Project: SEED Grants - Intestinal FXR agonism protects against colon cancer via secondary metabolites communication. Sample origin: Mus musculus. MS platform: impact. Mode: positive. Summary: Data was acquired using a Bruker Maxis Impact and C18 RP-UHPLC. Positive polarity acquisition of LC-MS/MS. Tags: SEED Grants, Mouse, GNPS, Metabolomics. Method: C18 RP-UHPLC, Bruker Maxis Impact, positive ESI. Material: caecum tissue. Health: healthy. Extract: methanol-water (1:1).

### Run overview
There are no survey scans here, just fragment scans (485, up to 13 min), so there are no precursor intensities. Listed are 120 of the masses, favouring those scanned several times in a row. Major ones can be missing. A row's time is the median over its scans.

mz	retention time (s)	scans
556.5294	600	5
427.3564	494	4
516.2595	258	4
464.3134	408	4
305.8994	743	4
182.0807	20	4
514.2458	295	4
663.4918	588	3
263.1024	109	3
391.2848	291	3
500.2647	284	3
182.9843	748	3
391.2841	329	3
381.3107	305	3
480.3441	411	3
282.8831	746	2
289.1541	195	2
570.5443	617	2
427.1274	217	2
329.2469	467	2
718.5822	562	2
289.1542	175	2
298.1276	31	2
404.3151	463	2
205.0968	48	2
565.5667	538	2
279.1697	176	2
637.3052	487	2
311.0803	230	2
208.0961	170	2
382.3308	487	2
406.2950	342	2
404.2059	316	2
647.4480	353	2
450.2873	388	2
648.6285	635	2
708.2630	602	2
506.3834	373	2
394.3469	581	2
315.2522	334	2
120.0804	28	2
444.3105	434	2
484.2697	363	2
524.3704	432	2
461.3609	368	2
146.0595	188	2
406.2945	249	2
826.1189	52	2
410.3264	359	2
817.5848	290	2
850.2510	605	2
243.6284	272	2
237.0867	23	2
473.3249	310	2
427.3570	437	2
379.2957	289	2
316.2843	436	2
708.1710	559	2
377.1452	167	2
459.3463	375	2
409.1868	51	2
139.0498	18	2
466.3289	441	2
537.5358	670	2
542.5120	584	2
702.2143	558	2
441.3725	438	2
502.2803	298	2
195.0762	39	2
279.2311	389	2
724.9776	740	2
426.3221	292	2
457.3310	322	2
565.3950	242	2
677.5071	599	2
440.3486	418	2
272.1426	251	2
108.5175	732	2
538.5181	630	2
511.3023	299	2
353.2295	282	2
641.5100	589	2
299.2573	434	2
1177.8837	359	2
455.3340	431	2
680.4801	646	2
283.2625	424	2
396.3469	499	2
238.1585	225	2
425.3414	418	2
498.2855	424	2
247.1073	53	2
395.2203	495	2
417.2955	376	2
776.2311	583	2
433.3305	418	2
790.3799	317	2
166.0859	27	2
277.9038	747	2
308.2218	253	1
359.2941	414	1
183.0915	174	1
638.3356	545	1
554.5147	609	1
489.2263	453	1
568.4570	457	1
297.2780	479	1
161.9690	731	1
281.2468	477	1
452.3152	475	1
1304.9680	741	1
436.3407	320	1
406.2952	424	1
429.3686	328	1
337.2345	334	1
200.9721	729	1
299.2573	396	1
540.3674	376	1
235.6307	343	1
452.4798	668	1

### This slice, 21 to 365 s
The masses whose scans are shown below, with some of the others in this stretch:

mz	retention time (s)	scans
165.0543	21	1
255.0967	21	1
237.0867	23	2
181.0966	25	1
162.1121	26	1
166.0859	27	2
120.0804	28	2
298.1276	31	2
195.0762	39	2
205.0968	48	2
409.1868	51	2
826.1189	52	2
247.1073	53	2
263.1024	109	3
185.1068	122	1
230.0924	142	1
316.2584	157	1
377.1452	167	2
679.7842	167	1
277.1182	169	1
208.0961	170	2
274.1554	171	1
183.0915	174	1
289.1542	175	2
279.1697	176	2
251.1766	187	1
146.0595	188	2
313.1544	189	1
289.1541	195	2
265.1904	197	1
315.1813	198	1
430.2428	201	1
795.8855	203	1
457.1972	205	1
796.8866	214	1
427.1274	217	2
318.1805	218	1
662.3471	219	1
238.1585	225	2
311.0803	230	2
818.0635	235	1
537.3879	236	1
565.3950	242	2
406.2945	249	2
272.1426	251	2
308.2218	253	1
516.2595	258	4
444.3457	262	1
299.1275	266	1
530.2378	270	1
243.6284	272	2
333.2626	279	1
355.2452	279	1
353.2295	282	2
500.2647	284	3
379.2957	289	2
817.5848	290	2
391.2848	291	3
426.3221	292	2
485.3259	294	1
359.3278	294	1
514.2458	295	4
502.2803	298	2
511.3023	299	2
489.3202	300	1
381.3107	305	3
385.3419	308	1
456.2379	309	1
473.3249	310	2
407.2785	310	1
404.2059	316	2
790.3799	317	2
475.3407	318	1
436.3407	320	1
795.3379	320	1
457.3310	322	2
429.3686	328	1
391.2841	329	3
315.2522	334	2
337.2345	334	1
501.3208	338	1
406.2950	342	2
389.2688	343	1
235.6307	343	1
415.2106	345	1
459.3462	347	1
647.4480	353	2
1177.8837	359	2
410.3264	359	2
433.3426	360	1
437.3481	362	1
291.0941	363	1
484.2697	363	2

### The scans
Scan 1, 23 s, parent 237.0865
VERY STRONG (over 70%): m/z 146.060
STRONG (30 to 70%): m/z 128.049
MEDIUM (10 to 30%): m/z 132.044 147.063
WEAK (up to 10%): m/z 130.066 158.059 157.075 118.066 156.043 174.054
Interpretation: C11H13N2O4+; most likely C11H12N2O4 as [M+H]+. No structure assigned.
Fragment ions: 118.066 C8H8N+; 128.049 C9H6N+; 130.066 C9H8N+; 132.044 C8H6NO+; 146.060 C9H8NO+; 157.075 C10H9N2+; 158.059 C10H8NO+
Candidates for C11H12N2O4 [M+H]+, with the chance of each: 3-(3-hydroxy-2-oxo-2,3-dihydro-1H-indol-3-yl)-alanine, NC(CC1(O)C(=O)Nc2ccccc21)C(=O)O 0.31; O=C(O)C1CC2c3ccccc3N(O)C2(O)N1 0.11; 2-amino-3-(3,4-dihydroxyindol-3-yl)propanoic acid, NC(CC1(O)C=Nc2cccc(O)c21)C(=O)O 0.04; not listed 0.54

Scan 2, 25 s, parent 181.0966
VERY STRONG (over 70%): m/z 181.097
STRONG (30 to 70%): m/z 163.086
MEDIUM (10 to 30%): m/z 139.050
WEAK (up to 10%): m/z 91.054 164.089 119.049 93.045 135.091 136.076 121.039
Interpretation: The ion is C9H13N2O2+.
Fragment ions: 91.054 C7H7+; 93.045 C5H5N2+; 119.049 C8H7O+; 121.039 C6H5N2O+; 135.091 C8H11N2+; 136.076 C8H10NO+; 139.050 C6H7N2O2+; 163.086 C9H11N2O+; 181.097 precursor

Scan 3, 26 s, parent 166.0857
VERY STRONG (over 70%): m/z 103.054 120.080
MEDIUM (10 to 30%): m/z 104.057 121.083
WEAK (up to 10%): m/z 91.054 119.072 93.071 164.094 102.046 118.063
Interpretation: [M+H]+ of Phenylalanine (C9H11NO2); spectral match. NC(Cc1ccccc1)C(=O)O Regioisomers cannot be ruled out by MS2.
Fragment ions: 91.054 C7H7+ benzyl/tropylium; 93.071 C7H9+ (*Cc1ccccc1); 103.054 C8H7+; 120.080 C8H10N+ phenylalanine immonium

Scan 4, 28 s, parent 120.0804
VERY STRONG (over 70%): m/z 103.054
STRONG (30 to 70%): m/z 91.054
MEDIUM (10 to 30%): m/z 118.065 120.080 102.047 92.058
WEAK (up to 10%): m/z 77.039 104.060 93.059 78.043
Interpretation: The ion is C8H10N+.
Fragment ions: 91.054 C7H7+; 103.054 C8H7+; 120.080 precursor

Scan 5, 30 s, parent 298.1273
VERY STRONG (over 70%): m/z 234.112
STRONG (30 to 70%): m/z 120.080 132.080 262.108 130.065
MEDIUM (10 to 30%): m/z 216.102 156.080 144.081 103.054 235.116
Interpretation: C14H20NO6+; most likely C14H19NO6 as [M+H]+. No structure assigned.
Fragment ions: 103.054 C8H7+; 120.080 C8H10N+; 130.065 C9H8N+; 132.080 C9H10N+; 144.081 C10H10N+; 156.080 C11H10N+; 216.102 C13H14NO2+; 234.112 C13H16NO3+
Candidates for C14H19NO6 [M+H]+, with the chance of each: O=C(O)C(Cc1ccccc1)NCC1(O)OCC(O)C1O 0.28; O=CC(NC(Cc1ccccc1)C(=O)O)C(O)C(O)CO (in silico) 0.05; O=C(O)C(Cc1ccccc1)N=CC(O)C(O)C(O)CO (in silico) 0.03; not listed 0.64

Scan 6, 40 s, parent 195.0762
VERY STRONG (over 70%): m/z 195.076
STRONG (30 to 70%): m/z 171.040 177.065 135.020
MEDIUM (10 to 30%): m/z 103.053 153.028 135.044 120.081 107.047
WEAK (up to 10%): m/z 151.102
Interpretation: C9H11N2O3+; most likely C9H10N2O3 as [M+H]+. No structure assigned.

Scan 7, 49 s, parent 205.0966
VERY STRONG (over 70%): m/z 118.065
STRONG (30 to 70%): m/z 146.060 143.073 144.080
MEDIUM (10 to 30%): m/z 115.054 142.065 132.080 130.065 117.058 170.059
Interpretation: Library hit: Tryptophan; C11H12N2O2; [M+H]+; NC(Cc1c[nH]c2ccccc12)C(=O)O.
Fragment ions: 115.054 C9H7+; 117.058 C8H7N+•; 118.065 C8H8N+ (*c1c[nH]c2ccccc12); 130.065 C9H8N+ indolylmethyl (quinolinium); 132.080 C9H10N+ (*Cc1c[nH]c2ccccc12); 142.065 C10H8N+; 143.073 C10H9N+•; 144.080 C10H10N+; 146.060 C9H8NO+; 170.059 C11H8NO+

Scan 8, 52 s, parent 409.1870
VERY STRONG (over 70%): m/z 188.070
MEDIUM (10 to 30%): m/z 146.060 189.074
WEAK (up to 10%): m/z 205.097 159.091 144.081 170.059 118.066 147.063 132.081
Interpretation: The ion is C22H25N4O4+. Likely class: Indoles and derivatives.
Fragment ions: 144.081 C10H10N+; 146.060 C9H8NO+; 159.091 C10H11N2+; 188.070 C11H10NO2+; 205.097 C11H13N2O2+

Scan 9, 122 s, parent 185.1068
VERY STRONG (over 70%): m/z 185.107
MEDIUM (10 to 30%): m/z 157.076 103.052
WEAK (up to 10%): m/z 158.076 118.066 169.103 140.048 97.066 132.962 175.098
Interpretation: C12H13N2+; most likely C12H12N2 as [M+H]+. No structure assigned.

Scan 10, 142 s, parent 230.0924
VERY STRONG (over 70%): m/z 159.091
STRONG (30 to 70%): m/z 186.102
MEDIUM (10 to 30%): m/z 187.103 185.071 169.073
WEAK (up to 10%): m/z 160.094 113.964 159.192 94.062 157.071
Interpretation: Best ion formula, uncertain: C12H12N3O2+.
Fragment ions: 159.091 C10H11N2+; 185.071 C11H9N2O+; 186.102 C11H12N3+

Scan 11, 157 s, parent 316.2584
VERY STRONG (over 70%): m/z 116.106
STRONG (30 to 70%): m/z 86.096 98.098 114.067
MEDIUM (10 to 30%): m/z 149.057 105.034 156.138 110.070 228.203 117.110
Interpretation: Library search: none. No formula scored well. Low-mass fragments fit 156.138 C9H18NO+, 86.096 C5H12N+. Often a marker: 86.096 (leucine or isoleucine immonium); isomers are possible.

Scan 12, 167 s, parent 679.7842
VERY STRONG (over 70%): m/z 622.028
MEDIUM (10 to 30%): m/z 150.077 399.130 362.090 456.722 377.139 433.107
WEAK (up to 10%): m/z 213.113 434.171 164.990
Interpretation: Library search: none. No formula scored well. Low-mass fragments fit 150.077 C6H8N5+.

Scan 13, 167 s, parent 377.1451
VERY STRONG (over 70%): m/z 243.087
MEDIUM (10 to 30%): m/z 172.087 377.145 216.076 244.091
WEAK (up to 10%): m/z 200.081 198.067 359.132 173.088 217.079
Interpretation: Neutral formula C17H20N4O6 ([M+H]+); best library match Riboflavin, SMILES Cc1cc2nc3c(=O)[nH]c(=O)nc-3n(CC(O)C(O)C(O)CO)c2cc1C. No standard was run, so an isomer is possible.
Fragment ions: 172.087 C10H10N3+; 200.081 C11H10N3O+; 216.076 C11H10N3O2+; 243.087 C12H11N4O2+ (*n1c2nc(=O)[nH]c(=O)c-2nc2cc(C)c(C)cc21); 377.145 precursor

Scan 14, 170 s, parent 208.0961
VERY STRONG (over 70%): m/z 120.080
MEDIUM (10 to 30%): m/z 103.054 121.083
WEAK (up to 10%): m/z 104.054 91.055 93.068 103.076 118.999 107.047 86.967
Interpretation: Putatively N-acetylphenylalanine (C11H13NO3, [M+H]+): CC(=O)NC(Cc1ccccc1)C(=O)O No standard was run, so an isomer is possible.
Fragment ions: 91.055 C7H7+ benzyl/tropylium; 103.054 C8H7+; 120.080 C8H10N+ phenylalanine immonium

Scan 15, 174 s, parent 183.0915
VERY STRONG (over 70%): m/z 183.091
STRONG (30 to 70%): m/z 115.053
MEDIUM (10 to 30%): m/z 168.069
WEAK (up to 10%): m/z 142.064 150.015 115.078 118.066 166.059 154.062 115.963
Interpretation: Tentatively Harman, Cc1nccc2c1[nH]c1ccccc12 or a related isomer (C12H10N2, [M+H]+).
Fragment ions: 115.053 C9H7+; 118.066 C8H8N+; 168.069 C11H8N2+•; 183.091 precursor
Candidates for C12H10N2 [M+H]+, with the chance of each: Harman, Cc1nccc2c1[nH]c1ccccc12 0.34; not listed 0.66

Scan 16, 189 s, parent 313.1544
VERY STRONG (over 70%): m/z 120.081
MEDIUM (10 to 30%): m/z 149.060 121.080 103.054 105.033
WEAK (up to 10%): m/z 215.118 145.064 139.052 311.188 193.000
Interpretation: C18H21N2O3+; most likely C18H20N2O3 as [M+H]+. No structure assigned.
Fragment ions: 103.054 C8H7+; 105.033 C7H5O+; 120.081 C8H10N+; 145.064 C10H9O+; 149.060 C9H9O2+; 215.118 C13H15N2O+
Candidates for C18H20N2O3 [M+H]+, with the chance of each: Phe-Phe, NC(Cc1ccccc1)C(=O)NC(Cc1ccccc1)C(=O)O 0.38; not listed 0.62

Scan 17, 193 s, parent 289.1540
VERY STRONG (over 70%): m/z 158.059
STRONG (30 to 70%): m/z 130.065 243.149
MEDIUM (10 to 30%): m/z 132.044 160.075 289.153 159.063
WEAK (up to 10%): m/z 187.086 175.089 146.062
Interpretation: C16H21N2O3+; most likely C16H20N2O3 as [M+H]+. No structure assigned.
Fragment ions: 130.065 C9H8N+; 132.044 C8H6NO+; 158.059 C10H8NO+; 160.075 C10H10NO+; 187.086 C11H11N2O+; 243.149 C15H19N2O+; 289.153 precursor
Candidates for C16H20N2O3 [M+H]+, with the chance of each: CC(C)CC1NC(C(=O)O)CC12C(=O)Nc1ccccc12 (in silico) 0.18; not listed 0.82

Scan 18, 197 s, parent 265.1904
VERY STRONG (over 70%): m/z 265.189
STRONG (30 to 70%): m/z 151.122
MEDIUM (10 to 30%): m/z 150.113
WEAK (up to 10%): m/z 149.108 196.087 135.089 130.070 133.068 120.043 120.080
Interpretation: Best ion formula, uncertain: C15H25N2O2+.

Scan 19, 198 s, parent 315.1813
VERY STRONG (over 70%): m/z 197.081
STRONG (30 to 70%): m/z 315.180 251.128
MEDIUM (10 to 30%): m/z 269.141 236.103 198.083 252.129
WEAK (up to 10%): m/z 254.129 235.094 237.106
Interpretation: The ion is C17H23N4O2+. A better scan would help confirm this.

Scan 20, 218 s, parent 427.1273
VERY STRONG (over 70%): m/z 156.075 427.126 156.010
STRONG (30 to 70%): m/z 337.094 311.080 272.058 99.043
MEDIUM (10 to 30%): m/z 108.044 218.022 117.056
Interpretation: C17H23N4O7S+; most likely C17H22N4O7S as [M+H]+. No structure assigned. Likely class: Benzene and substituted derivatives.
Fragment ions: 99.043 C5H7O2+; 108.044 C6H6NO+; 117.056 C8H7N+•; 156.010 C4H4N4OS+•; 156.075 C6H10N3O2+; 272.058 C11H14NO5S+; 311.080 C12H15N4O4S+; 337.094 C14H17N4O4S+; 427.126 precursor

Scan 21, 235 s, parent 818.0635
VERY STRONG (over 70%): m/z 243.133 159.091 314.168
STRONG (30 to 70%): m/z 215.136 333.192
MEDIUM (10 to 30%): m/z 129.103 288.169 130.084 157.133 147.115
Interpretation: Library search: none. No formula scored well. Low-mass fragments fit 159.091 C10H11N2+. Often a marker: 159.091 (tryptophan immonium); isomers are possible.

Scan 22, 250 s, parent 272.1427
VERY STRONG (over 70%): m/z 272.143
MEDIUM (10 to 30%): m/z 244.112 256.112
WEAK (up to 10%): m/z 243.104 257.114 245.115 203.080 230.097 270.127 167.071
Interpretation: C20H18N+; most likely C20H17N as [M+H]+. No structure assigned.
Fragment ions: 230.097 C17H12N+; 243.104 C18H13N+•; 244.112 C18H14N+; 256.112 C19H14N+; 272.143 precursor
Candidates for C20H17N [M+H]+, with the chance of each: CCc1ccccc1-c1cccc2c1[nH]c1ccccc12 (in silico) 0.05; 9-(2-ethylphenyl)carbazole, CCc1ccccc1-n1c2ccccc2c2ccccc21 0.03; CCc1cc(-c2ccccc2)cc2c1[nH]c1ccccc12 (in silico) 0.03; not listed 0.89

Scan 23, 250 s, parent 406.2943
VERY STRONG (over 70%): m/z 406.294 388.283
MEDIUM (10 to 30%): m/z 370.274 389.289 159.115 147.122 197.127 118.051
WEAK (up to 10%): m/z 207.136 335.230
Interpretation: The ion is C24H40NO4+.
Fragment ions: 370.274 C24H36NO2+; 388.283 C24H38NO3+; 406.294 precursor

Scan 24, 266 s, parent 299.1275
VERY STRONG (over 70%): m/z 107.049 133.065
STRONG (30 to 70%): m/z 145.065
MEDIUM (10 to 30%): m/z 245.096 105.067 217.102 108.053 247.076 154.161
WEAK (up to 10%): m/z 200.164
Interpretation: The ion is C18H19O4+.
Fragment ions: 107.049 C7H7O+; 133.065 C9H9O+; 145.065 C10H9O+; 217.102 C17H13+; 245.096 C18H13O+
Candidates for C18H18O4 [M+H]+, with the chance of each: Enterolactone, O=C1OCC(Cc2cccc(O)c2)C1Cc1cccc(O)c1 0.28; 3,4-bis[(4-hydroxyphenyl)methyl]oxolan-2-one, O=C1OCC(Cc2ccc(O)cc2)C1Cc1ccc(O)cc1 0.04; not listed 0.68

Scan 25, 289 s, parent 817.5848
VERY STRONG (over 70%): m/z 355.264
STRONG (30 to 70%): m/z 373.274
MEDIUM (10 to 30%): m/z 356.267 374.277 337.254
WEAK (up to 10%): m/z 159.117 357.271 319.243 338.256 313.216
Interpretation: The ion is C48H81O10+.
Fragment ions: 159.117 C12H15+; 355.264 C24H35O2+; 373.274 C24H37O3+

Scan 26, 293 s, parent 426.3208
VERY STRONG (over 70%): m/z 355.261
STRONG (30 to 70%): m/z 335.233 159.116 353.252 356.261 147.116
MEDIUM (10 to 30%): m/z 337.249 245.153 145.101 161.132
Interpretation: [M+NH4]+ of C24H40O5; probably cholic acid, CC(CCC(=O)O)C1CCC2C3C(O)CC4CC(O)CCC4(C)C3CC(O)C12C or a near isomer.

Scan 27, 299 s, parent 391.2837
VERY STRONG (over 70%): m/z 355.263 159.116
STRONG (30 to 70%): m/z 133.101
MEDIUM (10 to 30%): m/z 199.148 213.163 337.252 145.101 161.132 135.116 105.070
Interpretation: C24H39O4+; most likely C24H38O4 as [M+H]+. No structure assigned. Likely class: Steroids and steroid derivatives.
Fragment ions: 105.070 C8H9+; 133.101 C10H13+; 135.116 C10H15+; 145.101 C11H13+; 159.116 C12H15+; 161.132 C12H17+; 199.148 C15H19+; 213.163 C16H21+; 337.252 C24H33O+; 355.263 C24H35O2+
Candidates for C24H38O4 [M+H]+, with the chance of each: CC(CCC(=O)O)C1CCC2C3CC(=O)C4CC(O)CCC4(C)C3CCC12C 0.09; 3beta,7beta-Dihydroxychol-5-en-24-oic Acid, CC(CCC(=O)O)C1CCC2C3C(O)C=C4CC(O)CCC4(C)C3CCC12C 0.05; not listed 0.86

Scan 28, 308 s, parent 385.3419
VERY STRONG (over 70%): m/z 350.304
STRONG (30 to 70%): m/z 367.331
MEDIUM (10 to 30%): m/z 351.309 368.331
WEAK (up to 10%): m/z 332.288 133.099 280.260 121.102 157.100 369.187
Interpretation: The ion is C22H45N2O3+.
Fragment ions: 157.100 C12H13+; 350.304 C22H40NO2+; 367.331 C22H43N2O2+

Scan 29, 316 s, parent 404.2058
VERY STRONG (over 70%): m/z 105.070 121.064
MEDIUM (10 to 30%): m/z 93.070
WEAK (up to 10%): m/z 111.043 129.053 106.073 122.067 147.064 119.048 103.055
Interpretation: C22H30NO6+; most likely C22H26O6 as [M+NH4]+. No structure assigned.
Fragment ions: 93.070 C7H9+; 105.070 C8H9+; 111.043 C6H7O2+; 119.048 C8H7O+; 121.064 C8H9O+; 129.053 C6H9O3+; 147.064 C6H11O4+
Candidates for C22H26O6 [M+NH4]+, with the chance of each: Cc1ccc(C2OC3COC(c4ccc(C)cc4)OC3C(C(O)CO)O2)cc1 0.47; Cc1ccc(C2OCC(C(O)C(O)C3COC(c4ccc(C)cc4)O3)O2)cc1 0.09; Cc1ccccc1C1OC2COC(c3ccccc3C)OC2C(C(O)CO)O1 0.04; Cc1ccc(C2OCC(C3OC(c4ccc(C)cc4)OC3C(O)CO)O2)cc1 0.03; not listed 0.37

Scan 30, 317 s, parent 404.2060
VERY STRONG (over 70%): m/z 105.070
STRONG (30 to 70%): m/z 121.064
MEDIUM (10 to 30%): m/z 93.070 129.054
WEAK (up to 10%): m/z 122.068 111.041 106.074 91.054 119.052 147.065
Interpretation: C22H30NO6+; most likely C22H26O6 as [M+NH4]+. No structure assigned.
Fragment ions: 91.054 C7H7+; 93.070 C7H9+; 105.070 C8H9+; 121.064 C8H9O+; 129.054 C6H9O3+
Candidates for C22H26O6 [M+NH4]+, with the chance of each: Cc1ccc(C2OC3COC(c4ccc(C)cc4)OC3C(C(O)CO)O2)cc1 0.47; Cc1ccc(C2OCC(C(O)C(O)C3COC(c4ccc(C)cc4)O3)O2)cc1 0.09; Cc1ccccc1C1OC2COC(c3ccccc3C)OC2C(C(O)CO)O1 0.04; Cc1ccc(C2OCC(C3OC(c4ccc(C)cc4)OC3C(O)CO)O2)cc1 0.03; not listed 0.37

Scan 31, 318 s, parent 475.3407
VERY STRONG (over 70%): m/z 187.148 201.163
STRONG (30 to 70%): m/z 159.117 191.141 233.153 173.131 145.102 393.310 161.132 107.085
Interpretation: C29H47O5+; most likely C29H46O5 as [M+H]+. No structure assigned. Likely class: Prenol lipids.
Fragment ions: 107.085 C8H11+; 159.117 C12H15+; 161.132 C12H17+; 173.131 C13H17+; 187.148 C14H19+; 201.163 C15H21+; 233.153 C15H21O2+

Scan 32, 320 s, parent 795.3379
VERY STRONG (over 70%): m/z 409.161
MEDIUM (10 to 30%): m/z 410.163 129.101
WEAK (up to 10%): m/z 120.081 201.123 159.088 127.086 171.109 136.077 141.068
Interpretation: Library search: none. No formula scored well. Low-mass fragments fit 127.086 C6H11N2O+, 120.081 C8H10N+.

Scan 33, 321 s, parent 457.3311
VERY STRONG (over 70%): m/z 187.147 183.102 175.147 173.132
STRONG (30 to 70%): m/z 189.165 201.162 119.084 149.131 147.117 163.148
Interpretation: The ion is C29H45O4+.
Fragment ions: 163.148 C12H19+; 173.132 C13H17+; 183.102 C10H15O3+; 187.147 C14H19+; 201.162 C15H21+
Candidates for C29H44O4 [M+H]+, with the chance of each: 30-Norhederagenin, C=C1CCC2(C(=O)O)CCC3(C)C(=CCC4C5(C)CCC(O)C(C)(CO)C5CCC43C)C2C1 0.18; not listed 0.82

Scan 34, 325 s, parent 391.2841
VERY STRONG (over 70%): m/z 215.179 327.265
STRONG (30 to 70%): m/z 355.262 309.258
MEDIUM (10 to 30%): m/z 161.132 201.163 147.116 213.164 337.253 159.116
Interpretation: Putatively 12-Ketolithocholic acid (C24H38O4, [M+H]+): CC(CCC(=O)O)C1CCC2C3CCC4CC(O)CCC4(C)C3CC(=O)C12C.
Fragment ions: 147.116 C11H15+; 159.116 C12H15+; 161.132 C12H17+; 201.163 C15H21+; 213.164 C16H21+; 215.179 C16H23+; 309.258 C23H33+; 337.253 C24H33O+; 355.262 C24H35O2+

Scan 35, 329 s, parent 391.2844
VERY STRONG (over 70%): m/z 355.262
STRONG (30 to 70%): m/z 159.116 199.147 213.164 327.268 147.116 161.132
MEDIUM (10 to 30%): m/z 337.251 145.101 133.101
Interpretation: C24H39O4+; most likely C24H38O4 as [M+H]+. No structure assigned.
Fragment ions: 133.101 C10H13+; 145.101 C11H13+; 147.116 C11H15+; 159.116 C12H15+; 161.132 C12H17+; 199.147 C15H19+; 327.268 C23H35O+; 337.251 C24H33O+; 355.262 C24H35O2+
Candidates, with the chance of each: CC(CCC(=O)O)C1CCC2C3CC(=O)C4CC(O)CCC4(C)C3CCC12C as [M+H]+ 0.16; 3beta,7beta-Dihydroxychol-5-en-24-oic Acid, CC(CCC(=O)O)C1CCC2C3C(O)C=C4CC(O)CCC4(C)C3CCC12C as [M+H]+ 0.06; Muricholic acid, CC(CCC(=O)O)C1CCC2C3C(O)C(O)C4CC(O)CCC4(C)C3CCC12C as [M+H-H2O]+ 0.04; 12alpha-hydroxy-3-oxo-5beta-cholan-24-oate, CC(CCC(=O)O)C1CCC2C3CCC4CC(=O)CCC4(C)C3CC(O)C12C as [M+H]+ 0.04; not listed 0.70

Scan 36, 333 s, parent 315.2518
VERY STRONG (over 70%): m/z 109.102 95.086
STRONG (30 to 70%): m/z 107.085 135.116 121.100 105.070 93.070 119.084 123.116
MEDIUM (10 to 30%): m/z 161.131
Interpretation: C18H35O4+; most likely C18H34O4 as [M+H]+. No structure assigned.
Fragment ions: 93.070 C7H9+; 95.086 C7H11+; 105.070 C8H9+; 107.085 C8H11+; 109.102 C8H13+; 119.084 C9H11+; 121.100 C9H13+; 123.116 C9H15+; 135.116 C10H15+; 161.131 C12H17+

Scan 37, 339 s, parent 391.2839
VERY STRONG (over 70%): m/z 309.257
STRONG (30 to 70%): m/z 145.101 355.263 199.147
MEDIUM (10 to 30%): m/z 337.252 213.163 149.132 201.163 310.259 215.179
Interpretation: [M+H]+ of 12-Ketolithocholic acid (C24H38O4); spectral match. C1CC2C3CCC4CC(O)CCC4(C)C3CC(=O)C2(C)C1C(C)CCC(=O)O Stereochemistry is not determined.
Fragment ions: 145.101 C11H13+; 149.132 C11H17+; 199.147 C15H19+; 201.163 C15H21+; 213.163 C16H21+; 215.179 C16H23+; 309.257 C23H33+; 337.252 C24H33O+; 355.263 C24H35O2+

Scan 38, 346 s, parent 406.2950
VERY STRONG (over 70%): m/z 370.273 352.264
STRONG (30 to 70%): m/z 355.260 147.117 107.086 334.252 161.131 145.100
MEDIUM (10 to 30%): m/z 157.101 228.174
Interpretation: The ion is C24H40NO4+.
Fragment ions: 107.086 C8H11+; 145.100 C11H13+; 147.117 C11H15+; 157.101 C12H13+; 161.131 C12H17+; 228.174 C16H22N+; 334.252 C24H32N+; 370.273 C24H36NO2+
Candidates for C24H39NO4 [M+H]+, with the chance of each: CC(CCC(=O)O)C1CCC2C3CCC4CC(O)CCC4(C)C3CC(=O)NC12C 0.15; CC(CCC(=O)O)C1CCC2C3C(=NO)CC4CC(O)CCC4(C)C3CCC12C 0.09; CC(CCN=C=O)C1CCC2C3C(O)CC4CC(O)CCC4(C)C3CC(O)C12C 0.06; not listed 0.70

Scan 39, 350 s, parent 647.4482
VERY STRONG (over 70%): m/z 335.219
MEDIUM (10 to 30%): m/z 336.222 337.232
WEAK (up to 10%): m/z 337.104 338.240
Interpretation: The ion is C36H64NaO8+.
Fragment ions: 335.219 C18H32NaO4+

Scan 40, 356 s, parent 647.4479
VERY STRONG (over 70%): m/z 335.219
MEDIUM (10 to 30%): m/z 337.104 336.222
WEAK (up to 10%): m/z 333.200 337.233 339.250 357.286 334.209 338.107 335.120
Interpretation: The ion is C36H64NaO8+.
Fragment ions: 335.219 C18H32NaO4+

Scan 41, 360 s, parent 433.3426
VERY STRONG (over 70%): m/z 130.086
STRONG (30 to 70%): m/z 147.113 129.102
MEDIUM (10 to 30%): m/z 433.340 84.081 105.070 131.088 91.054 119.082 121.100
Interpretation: Lipid FA 20:4 amide of lysine (C26H44N2O3, [M+H]+); chains and positions are not fixed.
Fragment ions: 84.081 C5H10N+; 91.054 C7H7+; 105.070 C8H9+; 121.100 C9H13+; 129.102 C6H13N2O+; 130.086 C6H12NO2+; 147.113 C6H15N2O2+; 433.340 precursor

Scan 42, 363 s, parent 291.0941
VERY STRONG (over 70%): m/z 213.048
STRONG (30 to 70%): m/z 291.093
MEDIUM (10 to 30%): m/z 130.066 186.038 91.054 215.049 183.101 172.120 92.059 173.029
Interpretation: C18H15N2S+; most likely C18H14N2S as [M+H]+. No structure assigned. A better scan would help confirm this.
Fragment ions: 91.054 C7H7+; 173.029 C10H7NS+•; 213.048 C12H9N2S+; 291.093 precursor
Candidates for C18H14N2S [M+H]+, with the chance of each: 2-benzyl-4-(1H-indol-3-yl)-1,3-thiazole, c1ccc(Cc2nc(-c3c[nH]c4ccccc34)cs2)cc1 0.40; not listed 0.60

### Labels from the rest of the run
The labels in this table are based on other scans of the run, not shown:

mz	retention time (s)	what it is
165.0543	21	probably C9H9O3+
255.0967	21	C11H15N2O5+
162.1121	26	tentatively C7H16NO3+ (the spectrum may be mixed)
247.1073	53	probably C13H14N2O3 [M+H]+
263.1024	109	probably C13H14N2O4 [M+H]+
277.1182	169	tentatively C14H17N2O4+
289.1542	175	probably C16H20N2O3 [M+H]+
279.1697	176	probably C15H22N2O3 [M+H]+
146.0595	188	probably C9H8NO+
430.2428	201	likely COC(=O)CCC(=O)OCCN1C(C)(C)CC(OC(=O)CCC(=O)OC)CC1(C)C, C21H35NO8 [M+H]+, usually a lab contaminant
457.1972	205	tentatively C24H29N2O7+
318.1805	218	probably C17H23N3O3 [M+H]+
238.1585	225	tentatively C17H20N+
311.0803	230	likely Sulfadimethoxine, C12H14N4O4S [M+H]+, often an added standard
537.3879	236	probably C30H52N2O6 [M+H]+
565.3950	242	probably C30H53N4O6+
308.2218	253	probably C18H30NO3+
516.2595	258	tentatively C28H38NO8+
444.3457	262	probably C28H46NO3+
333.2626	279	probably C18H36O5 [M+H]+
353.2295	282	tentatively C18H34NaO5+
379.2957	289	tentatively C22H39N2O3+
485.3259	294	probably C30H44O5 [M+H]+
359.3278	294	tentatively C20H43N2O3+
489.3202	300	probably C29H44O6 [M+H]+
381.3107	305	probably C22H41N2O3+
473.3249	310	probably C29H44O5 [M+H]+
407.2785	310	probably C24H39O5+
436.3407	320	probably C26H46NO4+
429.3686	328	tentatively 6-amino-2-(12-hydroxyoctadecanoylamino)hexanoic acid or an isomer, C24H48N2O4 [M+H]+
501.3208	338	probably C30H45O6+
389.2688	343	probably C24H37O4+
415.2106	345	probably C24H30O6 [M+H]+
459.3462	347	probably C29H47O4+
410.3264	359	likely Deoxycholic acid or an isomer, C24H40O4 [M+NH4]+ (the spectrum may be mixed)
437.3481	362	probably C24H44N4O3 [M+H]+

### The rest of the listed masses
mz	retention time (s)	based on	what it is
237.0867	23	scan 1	probably C11H12N2O4 [M+H]+
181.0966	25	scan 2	C9H13N2O2+
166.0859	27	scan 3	putatively Phenylalanine, C9H11NO2 [M+H]+
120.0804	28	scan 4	C8H10N+
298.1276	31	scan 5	probably C14H19NO6 [M+H]+
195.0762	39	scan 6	probably C9H10N2O3 [M+H]+
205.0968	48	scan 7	putatively Tryptophan, C11H12N2O2 [M+H]+
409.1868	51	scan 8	C22H25N4O4+
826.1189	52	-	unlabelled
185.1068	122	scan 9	probably C12H12N2 [M+H]+
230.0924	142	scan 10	tentatively C12H12N3O2+
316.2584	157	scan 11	unlabelled
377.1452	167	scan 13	putatively Riboflavin, C17H20N4O6 [M+H]+
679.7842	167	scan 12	unlabelled
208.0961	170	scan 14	putatively N-acetylphenylalanine, C11H13NO3 [M+H]+
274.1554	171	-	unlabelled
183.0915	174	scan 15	tentatively Harman or an isomer, C12H10N2 [M+H]+
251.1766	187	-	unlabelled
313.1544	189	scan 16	probably C18H20N2O3 [M+H]+
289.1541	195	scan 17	probably C16H20N2O3 [M+H]+
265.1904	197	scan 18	tentatively C15H25N2O2+
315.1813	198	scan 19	probably C17H23N4O2+
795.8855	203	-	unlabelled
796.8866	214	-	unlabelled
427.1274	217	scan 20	probably C17H22N4O7S [M+H]+
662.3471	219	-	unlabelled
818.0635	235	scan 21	unlabelled
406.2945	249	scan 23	C24H40NO4+
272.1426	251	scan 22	probably C20H17N [M+H]+
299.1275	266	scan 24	C18H19O4+
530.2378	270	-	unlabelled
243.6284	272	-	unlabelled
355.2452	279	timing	probably [M+Na]+ of the molecule that gives 333.2626 (C18H36O5)
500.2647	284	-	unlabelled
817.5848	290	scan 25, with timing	probably [2M+H]+ of the molecule that gives 426.3221 (likely cholic acid or an isomer)
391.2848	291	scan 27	probably C24H38O4 [M+H]+
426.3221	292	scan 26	likely cholic acid or an isomer, C24H40O5 [M+NH4]+
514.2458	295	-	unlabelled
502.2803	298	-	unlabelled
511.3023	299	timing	probably [M+Na]+ of the molecule that gives 489.3202 (C29H44O6)
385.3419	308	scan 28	C22H45N2O3+
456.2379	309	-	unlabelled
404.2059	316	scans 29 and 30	probably C22H26O6 [M+NH4]+
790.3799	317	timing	probably [2M+NH4]+ of the molecule that gives 404.2059 (C22H26O6)
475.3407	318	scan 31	probably C29H46O5 [M+H]+
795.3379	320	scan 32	unlabelled
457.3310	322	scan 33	C29H45O4+
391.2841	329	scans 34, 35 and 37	putatively 12-Ketolithocholic acid, C24H38O4 [M+H]+
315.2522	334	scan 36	probably C18H34O4 [M+H]+
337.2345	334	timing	probably [M+Na]+ of the molecule that gives 315.2522 (C18H34O4)
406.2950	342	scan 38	C24H40NO4+
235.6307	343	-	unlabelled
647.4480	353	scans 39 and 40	C36H64NaO8+
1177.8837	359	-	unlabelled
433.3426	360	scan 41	FA 20:4 amide of lysine, C26H44N2O3 [M+H]+
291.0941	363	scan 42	probably C18H14N2S [M+H]+
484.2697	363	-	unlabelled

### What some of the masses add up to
- At 279 s, 2 masses probably come from one molecule, C18H36O5: 333.2626 [M+H]+ and 355.2452 [M+Na]+.
- At 292 s, 2 masses probably come from one molecule, likely cholic acid or an isomer (C24H40O5): 426.3221 [M+NH4]+ and 817.5848 [2M+H]+.
- At 300 s, 2 masses probably come from one molecule, C29H44O6: 489.3202 [M+H]+ and 511.3023 [M+Na]+.
- At 316 s, 2 masses probably come from one molecule, C22H26O6: 404.2059 [M+NH4]+ and 790.3799 [2M+NH4]+.
- At 334 s, 2 masses probably come from one molecule, C18H34O4: 315.2522 [M+H]+ and 337.2345 [M+Na]+.